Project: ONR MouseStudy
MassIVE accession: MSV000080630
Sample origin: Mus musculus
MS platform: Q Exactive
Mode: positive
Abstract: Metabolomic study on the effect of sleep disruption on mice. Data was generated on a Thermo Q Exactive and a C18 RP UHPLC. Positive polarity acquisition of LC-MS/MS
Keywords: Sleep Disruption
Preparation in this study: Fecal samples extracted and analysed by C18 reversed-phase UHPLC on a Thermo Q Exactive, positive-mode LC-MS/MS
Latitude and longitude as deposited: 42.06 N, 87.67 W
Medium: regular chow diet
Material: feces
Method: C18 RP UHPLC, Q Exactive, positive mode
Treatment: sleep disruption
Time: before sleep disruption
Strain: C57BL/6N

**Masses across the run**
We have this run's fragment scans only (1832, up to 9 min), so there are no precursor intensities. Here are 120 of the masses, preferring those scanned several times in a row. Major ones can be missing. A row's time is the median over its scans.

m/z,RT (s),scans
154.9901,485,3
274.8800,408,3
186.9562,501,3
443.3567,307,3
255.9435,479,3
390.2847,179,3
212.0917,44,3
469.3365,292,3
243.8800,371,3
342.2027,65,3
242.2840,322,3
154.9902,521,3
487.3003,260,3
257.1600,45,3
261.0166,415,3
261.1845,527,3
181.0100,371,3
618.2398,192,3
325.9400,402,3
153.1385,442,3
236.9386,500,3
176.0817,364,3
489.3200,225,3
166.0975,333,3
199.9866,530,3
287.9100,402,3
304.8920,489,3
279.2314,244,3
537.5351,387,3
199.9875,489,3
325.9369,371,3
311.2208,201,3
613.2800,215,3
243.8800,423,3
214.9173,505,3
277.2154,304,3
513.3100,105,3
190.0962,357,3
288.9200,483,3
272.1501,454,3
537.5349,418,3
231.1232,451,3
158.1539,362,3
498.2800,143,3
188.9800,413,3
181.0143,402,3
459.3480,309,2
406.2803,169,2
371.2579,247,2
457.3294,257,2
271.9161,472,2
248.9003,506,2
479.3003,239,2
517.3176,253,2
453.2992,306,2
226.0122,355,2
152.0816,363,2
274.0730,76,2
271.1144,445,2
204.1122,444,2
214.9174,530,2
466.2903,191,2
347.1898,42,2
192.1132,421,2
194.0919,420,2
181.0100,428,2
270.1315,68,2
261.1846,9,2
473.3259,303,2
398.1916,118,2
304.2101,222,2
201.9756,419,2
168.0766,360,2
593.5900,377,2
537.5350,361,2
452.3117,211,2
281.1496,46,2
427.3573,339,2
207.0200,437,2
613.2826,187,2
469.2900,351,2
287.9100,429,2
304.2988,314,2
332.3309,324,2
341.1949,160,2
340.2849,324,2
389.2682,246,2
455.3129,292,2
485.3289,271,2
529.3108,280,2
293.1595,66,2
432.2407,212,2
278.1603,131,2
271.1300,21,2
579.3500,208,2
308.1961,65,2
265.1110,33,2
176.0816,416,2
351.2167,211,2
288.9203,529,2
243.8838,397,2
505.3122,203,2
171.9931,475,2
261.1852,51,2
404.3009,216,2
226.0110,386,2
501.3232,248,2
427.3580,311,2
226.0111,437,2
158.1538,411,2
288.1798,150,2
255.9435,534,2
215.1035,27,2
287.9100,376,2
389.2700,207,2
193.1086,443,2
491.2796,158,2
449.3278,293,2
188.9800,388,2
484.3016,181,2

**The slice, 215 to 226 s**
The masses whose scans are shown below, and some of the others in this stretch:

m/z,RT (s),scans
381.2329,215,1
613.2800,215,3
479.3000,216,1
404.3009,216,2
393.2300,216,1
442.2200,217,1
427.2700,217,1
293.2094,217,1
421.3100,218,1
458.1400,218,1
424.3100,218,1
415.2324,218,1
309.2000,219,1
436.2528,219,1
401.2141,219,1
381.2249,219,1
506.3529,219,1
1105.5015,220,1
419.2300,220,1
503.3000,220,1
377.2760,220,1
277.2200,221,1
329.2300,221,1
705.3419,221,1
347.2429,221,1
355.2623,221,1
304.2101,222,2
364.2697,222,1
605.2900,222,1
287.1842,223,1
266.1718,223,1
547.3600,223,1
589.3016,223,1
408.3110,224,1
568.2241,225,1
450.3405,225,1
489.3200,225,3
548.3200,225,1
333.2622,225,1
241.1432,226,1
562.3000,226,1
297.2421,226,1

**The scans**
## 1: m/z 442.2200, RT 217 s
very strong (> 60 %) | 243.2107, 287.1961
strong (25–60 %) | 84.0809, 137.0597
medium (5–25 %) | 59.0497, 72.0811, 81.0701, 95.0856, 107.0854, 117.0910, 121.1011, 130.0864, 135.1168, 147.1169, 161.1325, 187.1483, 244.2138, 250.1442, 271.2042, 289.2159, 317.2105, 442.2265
Low-mass fragments fit 135.1168 C10H15+, 95.0856 C7H11+, 84.0809 C5H10N+, 81.0701 C6H9+, 59.0497 C3H7O+. No confident formula. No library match.

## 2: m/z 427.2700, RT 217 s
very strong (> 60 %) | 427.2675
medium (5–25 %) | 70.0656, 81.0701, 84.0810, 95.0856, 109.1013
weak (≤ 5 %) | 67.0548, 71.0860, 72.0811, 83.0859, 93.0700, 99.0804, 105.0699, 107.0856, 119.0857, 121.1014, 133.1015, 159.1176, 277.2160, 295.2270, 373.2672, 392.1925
Precursor loses C5H8O4 to 295.2270. Low-mass fragments fit 109.1013 C8H13+, 95.0856 C7H11+, 84.0810 C5H10N+, 81.0701 C6H9+, 70.0656 C4H8N+. Ranked ion formulas (unconfirmed): C24H35N4O3+ 0.10. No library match.

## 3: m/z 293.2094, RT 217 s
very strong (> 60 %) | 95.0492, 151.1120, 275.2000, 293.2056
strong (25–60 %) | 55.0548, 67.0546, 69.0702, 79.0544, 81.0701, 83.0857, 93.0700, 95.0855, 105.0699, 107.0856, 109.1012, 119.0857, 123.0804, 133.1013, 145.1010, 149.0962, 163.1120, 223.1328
Peaks explained: 275.2000 C18H27O2+, 151.1120 C10H15O+, 95.0855 C7H11+, 95.0492 C6H7O+. The ion is best explained as C18H29O3+.

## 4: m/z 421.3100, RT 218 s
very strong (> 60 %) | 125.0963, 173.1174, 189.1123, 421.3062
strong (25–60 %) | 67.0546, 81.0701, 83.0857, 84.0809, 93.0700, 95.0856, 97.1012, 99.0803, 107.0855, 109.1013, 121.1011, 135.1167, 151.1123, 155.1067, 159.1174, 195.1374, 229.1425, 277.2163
Low-mass fragments fit 109.1013 C8H13+, 97.1012 C7H13+, 95.0856 C7H11+, 84.0809 C5H10N+, 81.0701 C6H9+. No confident formula. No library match.

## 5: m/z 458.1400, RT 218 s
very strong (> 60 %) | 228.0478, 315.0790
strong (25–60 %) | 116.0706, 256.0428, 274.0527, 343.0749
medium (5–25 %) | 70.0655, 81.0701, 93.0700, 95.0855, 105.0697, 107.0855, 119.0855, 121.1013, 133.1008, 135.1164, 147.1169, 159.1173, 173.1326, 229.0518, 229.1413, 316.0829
Low-mass fragments fit 133.1008 C10H13+, 116.0706 C5H10NO2+, 95.0855 C7H11+, 81.0701 C6H9+, 70.0655 C4H8N+. Ranked ion formulas (unconfirmed): C18H24N3O11+ 0.32. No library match.

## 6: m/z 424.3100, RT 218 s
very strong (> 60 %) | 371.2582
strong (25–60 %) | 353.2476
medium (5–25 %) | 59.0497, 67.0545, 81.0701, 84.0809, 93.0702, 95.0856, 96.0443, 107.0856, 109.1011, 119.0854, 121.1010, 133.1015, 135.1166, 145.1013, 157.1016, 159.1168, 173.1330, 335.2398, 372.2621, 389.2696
Low-mass fragments fit 107.0856 C8H11+, 95.0856 C7H11+, 84.0809 C5H10N+, 81.0701 C6H9+, 59.0497 C3H7O+. No confident formula. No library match.

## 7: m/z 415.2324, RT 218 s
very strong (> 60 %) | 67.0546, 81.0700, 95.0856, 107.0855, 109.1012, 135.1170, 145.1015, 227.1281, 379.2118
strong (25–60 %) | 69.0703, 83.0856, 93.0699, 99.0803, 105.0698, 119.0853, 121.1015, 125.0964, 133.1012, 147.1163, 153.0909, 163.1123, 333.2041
Precursor loses 2 H2O to 379.2118. Low-mass fragments fit 109.1012 C8H13+, 107.0855 C8H11+, 95.0856 C7H11+, 81.0700 C6H9+, 67.0546 C5H7+. Ranked ion formulas (unconfirmed): C22H31N4O4+ 0.11. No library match.

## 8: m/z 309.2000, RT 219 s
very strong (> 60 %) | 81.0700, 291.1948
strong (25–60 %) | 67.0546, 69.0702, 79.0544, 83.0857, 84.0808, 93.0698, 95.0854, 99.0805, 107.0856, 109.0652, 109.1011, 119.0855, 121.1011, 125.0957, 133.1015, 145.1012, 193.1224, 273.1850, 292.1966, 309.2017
Low-mass fragments fit 107.0856 C8H11+, 95.0854 C7H11+, 81.0700 C6H9+, 79.0544 C6H7+, 67.0546 C5H7+. No confident formula. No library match.

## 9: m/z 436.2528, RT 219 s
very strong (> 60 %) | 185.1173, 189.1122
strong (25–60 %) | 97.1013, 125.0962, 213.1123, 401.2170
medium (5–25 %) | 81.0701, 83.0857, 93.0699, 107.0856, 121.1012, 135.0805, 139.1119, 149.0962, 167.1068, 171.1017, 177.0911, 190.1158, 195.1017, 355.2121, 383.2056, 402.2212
Ion C20H38NO9+, likely [M+NH4]+ of C20H34O9; structure open.

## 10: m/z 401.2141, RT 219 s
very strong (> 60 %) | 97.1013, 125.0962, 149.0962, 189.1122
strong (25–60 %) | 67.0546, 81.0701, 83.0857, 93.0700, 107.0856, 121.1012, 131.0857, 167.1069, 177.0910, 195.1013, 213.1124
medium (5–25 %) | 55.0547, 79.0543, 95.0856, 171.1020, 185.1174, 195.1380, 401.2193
Comes out with scan 9, and the two masses fit one molecule, C20H34O9, as [M+NH4]+ there and [M+H-H2O]+ here. The ion is then C20H33O8+.

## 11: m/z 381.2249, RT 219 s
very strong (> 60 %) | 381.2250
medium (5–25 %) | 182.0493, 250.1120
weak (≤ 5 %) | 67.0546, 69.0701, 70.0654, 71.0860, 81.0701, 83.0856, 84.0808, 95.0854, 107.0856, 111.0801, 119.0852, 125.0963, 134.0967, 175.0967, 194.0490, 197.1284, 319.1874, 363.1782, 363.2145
Low-mass fragments fit 134.0967 C9H12N+, 107.0856 C8H11+, 95.0854 C7H11+, 84.0808 C5H10N+, 69.0701 C5H9+. No confident formula. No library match.

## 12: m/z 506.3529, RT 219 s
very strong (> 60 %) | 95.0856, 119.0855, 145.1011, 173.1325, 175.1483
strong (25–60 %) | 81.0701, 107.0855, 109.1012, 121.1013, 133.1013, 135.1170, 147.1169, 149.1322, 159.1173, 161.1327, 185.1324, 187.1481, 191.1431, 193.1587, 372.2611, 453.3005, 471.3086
Ion formula probably C30H49O6+. What was isolated is the M+1 isotope of that ion.

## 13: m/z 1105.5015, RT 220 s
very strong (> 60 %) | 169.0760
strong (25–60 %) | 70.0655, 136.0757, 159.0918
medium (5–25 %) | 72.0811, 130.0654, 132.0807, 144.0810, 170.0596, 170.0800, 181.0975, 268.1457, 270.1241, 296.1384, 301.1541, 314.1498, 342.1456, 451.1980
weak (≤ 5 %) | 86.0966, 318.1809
Low-mass fragments fit 159.0918 C10H11N2+, 144.0810 C10H10N+, 132.0807 C9H10N+, 130.0654 C9H8N+, 70.0655 C4H8N+. No confident formula. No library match.

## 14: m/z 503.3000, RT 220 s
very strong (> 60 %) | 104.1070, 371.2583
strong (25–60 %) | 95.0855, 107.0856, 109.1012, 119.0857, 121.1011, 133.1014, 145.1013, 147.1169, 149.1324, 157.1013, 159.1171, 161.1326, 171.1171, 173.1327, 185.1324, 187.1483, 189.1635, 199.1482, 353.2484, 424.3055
Precursor loses C5H8O4 to 371.2583. Low-mass fragments fit 173.1327 C13H17+, 161.1326 C12H17+, 159.1171 C12H15+, 145.1013 C11H13+, 104.1070 C5H14NO+. No confident formula. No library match.

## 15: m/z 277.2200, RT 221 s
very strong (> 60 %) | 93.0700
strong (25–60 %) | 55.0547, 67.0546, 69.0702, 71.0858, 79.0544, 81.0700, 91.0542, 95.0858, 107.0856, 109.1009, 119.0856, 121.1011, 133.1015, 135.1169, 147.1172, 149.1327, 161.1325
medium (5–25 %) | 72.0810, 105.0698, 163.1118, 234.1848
Low-mass fragments fit 72.0810 C4H10N+, 71.0858 C5H11+, 69.0702 C5H9+, 67.0546 C5H7+, 55.0547 C4H7+. No confident formula. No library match.

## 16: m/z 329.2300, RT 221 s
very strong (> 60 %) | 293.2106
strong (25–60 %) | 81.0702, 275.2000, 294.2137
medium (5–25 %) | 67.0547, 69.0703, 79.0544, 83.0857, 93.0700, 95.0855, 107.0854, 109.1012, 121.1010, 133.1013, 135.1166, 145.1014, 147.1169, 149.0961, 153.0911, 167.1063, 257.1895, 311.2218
Peaks explained: 293.2106 C18H29O3+, 275.2000 C18H27O2+, 95.0855 C7H11+, 81.0702 C6H9+. Composition C18H33O5+; not identified further.

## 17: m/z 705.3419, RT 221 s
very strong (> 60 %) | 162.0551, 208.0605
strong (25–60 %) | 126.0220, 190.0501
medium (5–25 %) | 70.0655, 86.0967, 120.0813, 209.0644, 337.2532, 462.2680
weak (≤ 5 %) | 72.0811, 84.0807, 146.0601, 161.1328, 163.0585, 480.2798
Low-mass fragments fit 120.0813 C8H10N+, 86.0967 C5H12N+, 70.0655 C4H8N+. No confident formula. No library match.

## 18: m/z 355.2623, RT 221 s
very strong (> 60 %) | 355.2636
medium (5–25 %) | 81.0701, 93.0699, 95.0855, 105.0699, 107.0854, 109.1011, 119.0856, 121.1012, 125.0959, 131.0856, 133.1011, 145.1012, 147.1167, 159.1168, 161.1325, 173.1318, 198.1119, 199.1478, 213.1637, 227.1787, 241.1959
Peaks explained: 213.1637 C16H21+, 159.1168 C12H15+, 81.0701 C6H9+. Composition C24H35O2+; not identified further. May be an in-source fragment.

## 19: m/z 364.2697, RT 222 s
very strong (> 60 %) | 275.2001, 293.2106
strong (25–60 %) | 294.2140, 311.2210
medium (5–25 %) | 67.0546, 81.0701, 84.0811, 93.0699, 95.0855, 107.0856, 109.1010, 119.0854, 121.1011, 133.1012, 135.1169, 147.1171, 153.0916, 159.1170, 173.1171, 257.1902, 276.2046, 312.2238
Ion C18H38NO6+, likely [M+NH4]+ of C18H34O6; structure open.
Chance of each structure for C18H34O6 [M+NH4]+:
- Phloionic acid, O=C(O)CCCCCCCC(O)C(O)CCCCCCCC(=O)O 0.46
- none of these 0.54

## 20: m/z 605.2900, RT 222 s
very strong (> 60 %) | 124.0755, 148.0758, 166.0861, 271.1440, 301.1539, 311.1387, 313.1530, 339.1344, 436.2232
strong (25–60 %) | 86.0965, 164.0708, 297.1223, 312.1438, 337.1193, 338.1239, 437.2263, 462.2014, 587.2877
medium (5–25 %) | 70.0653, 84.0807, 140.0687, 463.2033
Low-mass fragments fit 86.0965 C5H12N+, 84.0807 C5H10N+, 70.0653 C4H8N+. No confident formula. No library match.

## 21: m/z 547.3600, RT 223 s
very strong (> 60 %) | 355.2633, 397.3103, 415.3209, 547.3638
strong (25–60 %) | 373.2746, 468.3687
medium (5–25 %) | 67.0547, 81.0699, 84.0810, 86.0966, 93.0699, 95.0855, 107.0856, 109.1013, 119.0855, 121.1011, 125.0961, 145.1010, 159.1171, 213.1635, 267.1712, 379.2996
Precursor loses C5H8O4 to 415.3209. Low-mass fragments fit 159.1171 C12H15+, 107.0856 C8H11+, 95.0855 C7H11+, 84.0810 C5H10N+, 81.0699 C6H9+. No confident formula. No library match.

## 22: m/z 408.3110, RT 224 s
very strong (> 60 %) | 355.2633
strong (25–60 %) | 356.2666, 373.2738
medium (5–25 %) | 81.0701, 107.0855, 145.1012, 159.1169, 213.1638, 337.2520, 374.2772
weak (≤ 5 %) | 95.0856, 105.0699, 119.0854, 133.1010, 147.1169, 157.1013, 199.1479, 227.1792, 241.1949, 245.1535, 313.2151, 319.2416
Precursor loses H2O + NH3 to 373.2738. [M+NH4]+ of C24H38O4; a weak lead is 7alpha-hydroxy-3-oxo-5beta-cholan-24-oate, CC(CCC(=O)O)C1CCC2C3C(O)CC4CC(=O)CCC4(C)C3CCC12C or something close to it.

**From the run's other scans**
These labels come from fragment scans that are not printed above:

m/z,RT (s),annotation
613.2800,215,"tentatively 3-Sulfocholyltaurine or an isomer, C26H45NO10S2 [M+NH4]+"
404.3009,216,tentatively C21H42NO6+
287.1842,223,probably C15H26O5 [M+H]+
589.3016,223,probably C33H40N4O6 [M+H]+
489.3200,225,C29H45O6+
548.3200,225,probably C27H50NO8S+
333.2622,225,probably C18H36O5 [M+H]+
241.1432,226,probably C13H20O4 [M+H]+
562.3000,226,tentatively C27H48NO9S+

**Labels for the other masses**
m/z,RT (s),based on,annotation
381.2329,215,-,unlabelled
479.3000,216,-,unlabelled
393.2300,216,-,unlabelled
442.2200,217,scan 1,unlabelled
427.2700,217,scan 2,unlabelled
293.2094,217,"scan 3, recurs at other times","C18H29O3+ (perhaps background, or a peak's tail)"
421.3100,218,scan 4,unlabelled
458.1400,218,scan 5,unlabelled
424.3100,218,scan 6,unlabelled
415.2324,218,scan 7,unlabelled
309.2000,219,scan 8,unlabelled
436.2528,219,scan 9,probably C20H34O9 [M+NH4]+
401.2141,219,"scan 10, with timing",probably [M+H-H2O]+ of the molecule that gives 436.2528 (C20H34O9)
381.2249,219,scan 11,unlabelled
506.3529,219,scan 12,perhaps an isotope peak of C30H49O6+
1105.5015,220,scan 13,unlabelled
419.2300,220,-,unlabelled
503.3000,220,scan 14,unlabelled
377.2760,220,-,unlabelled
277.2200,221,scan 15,unlabelled
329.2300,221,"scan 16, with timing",probably [M+H-H2O]+ of the molecule that gives 364.2697 (C18H34O6)
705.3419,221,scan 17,unlabelled
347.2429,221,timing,probably [M+H]+ of the molecule that gives 364.2697 (C18H34O6)
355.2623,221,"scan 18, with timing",probably [M+H-2H2O]+ of the molecule that gives 408.3110 (tentatively 7alpha-hydroxy-3-oxo-5beta-cholan-24-oate or an isomer)
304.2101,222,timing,probably [M+NH4]+ of the molecule that gives 287.1842 (C15H26O5)
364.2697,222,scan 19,probably C18H34O6 [M+NH4]+
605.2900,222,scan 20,unlabelled
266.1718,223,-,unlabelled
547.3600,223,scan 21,unlabelled
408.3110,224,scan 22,"tentatively 7alpha-hydroxy-3-oxo-5beta-cholan-24-oate or an isomer, C24H38O4 [M+NH4]+"
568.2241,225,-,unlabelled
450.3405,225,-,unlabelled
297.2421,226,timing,probably [M+H-2H2O]+ of the molecule that gives 333.2622 (C18H36O5)

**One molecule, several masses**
- At 219 s, 2 masses probably come from one molecule, C20H34O9: 436.2528 [M+NH4]+ and 401.2141 [M+H-H2O]+.
- At 222 s, 3 masses probably come from one molecule, C18H34O6: 364.2697 [M+NH4]+, 347.2429 [M+H]+ and 329.2300 [M+H-H2O]+.
- At 223 s, 2 masses probably come from one molecule, C15H26O5: 287.1842 [M+H]+ and 304.2101 [M+NH4]+.
- At 224 s, 2 masses probably come from one molecule, tentatively 7alpha-hydroxy-3-oxo-5beta-cholan-24-oate or an isomer (C24H38O4): 408.3110 [M+NH4]+ and 355.2623 [M+H-2H2O]+.
- At 225 s, 2 masses probably come from one molecule, C18H36O5: 333.2622 [M+H]+ and 297.2421 [M+H-2H2O]+.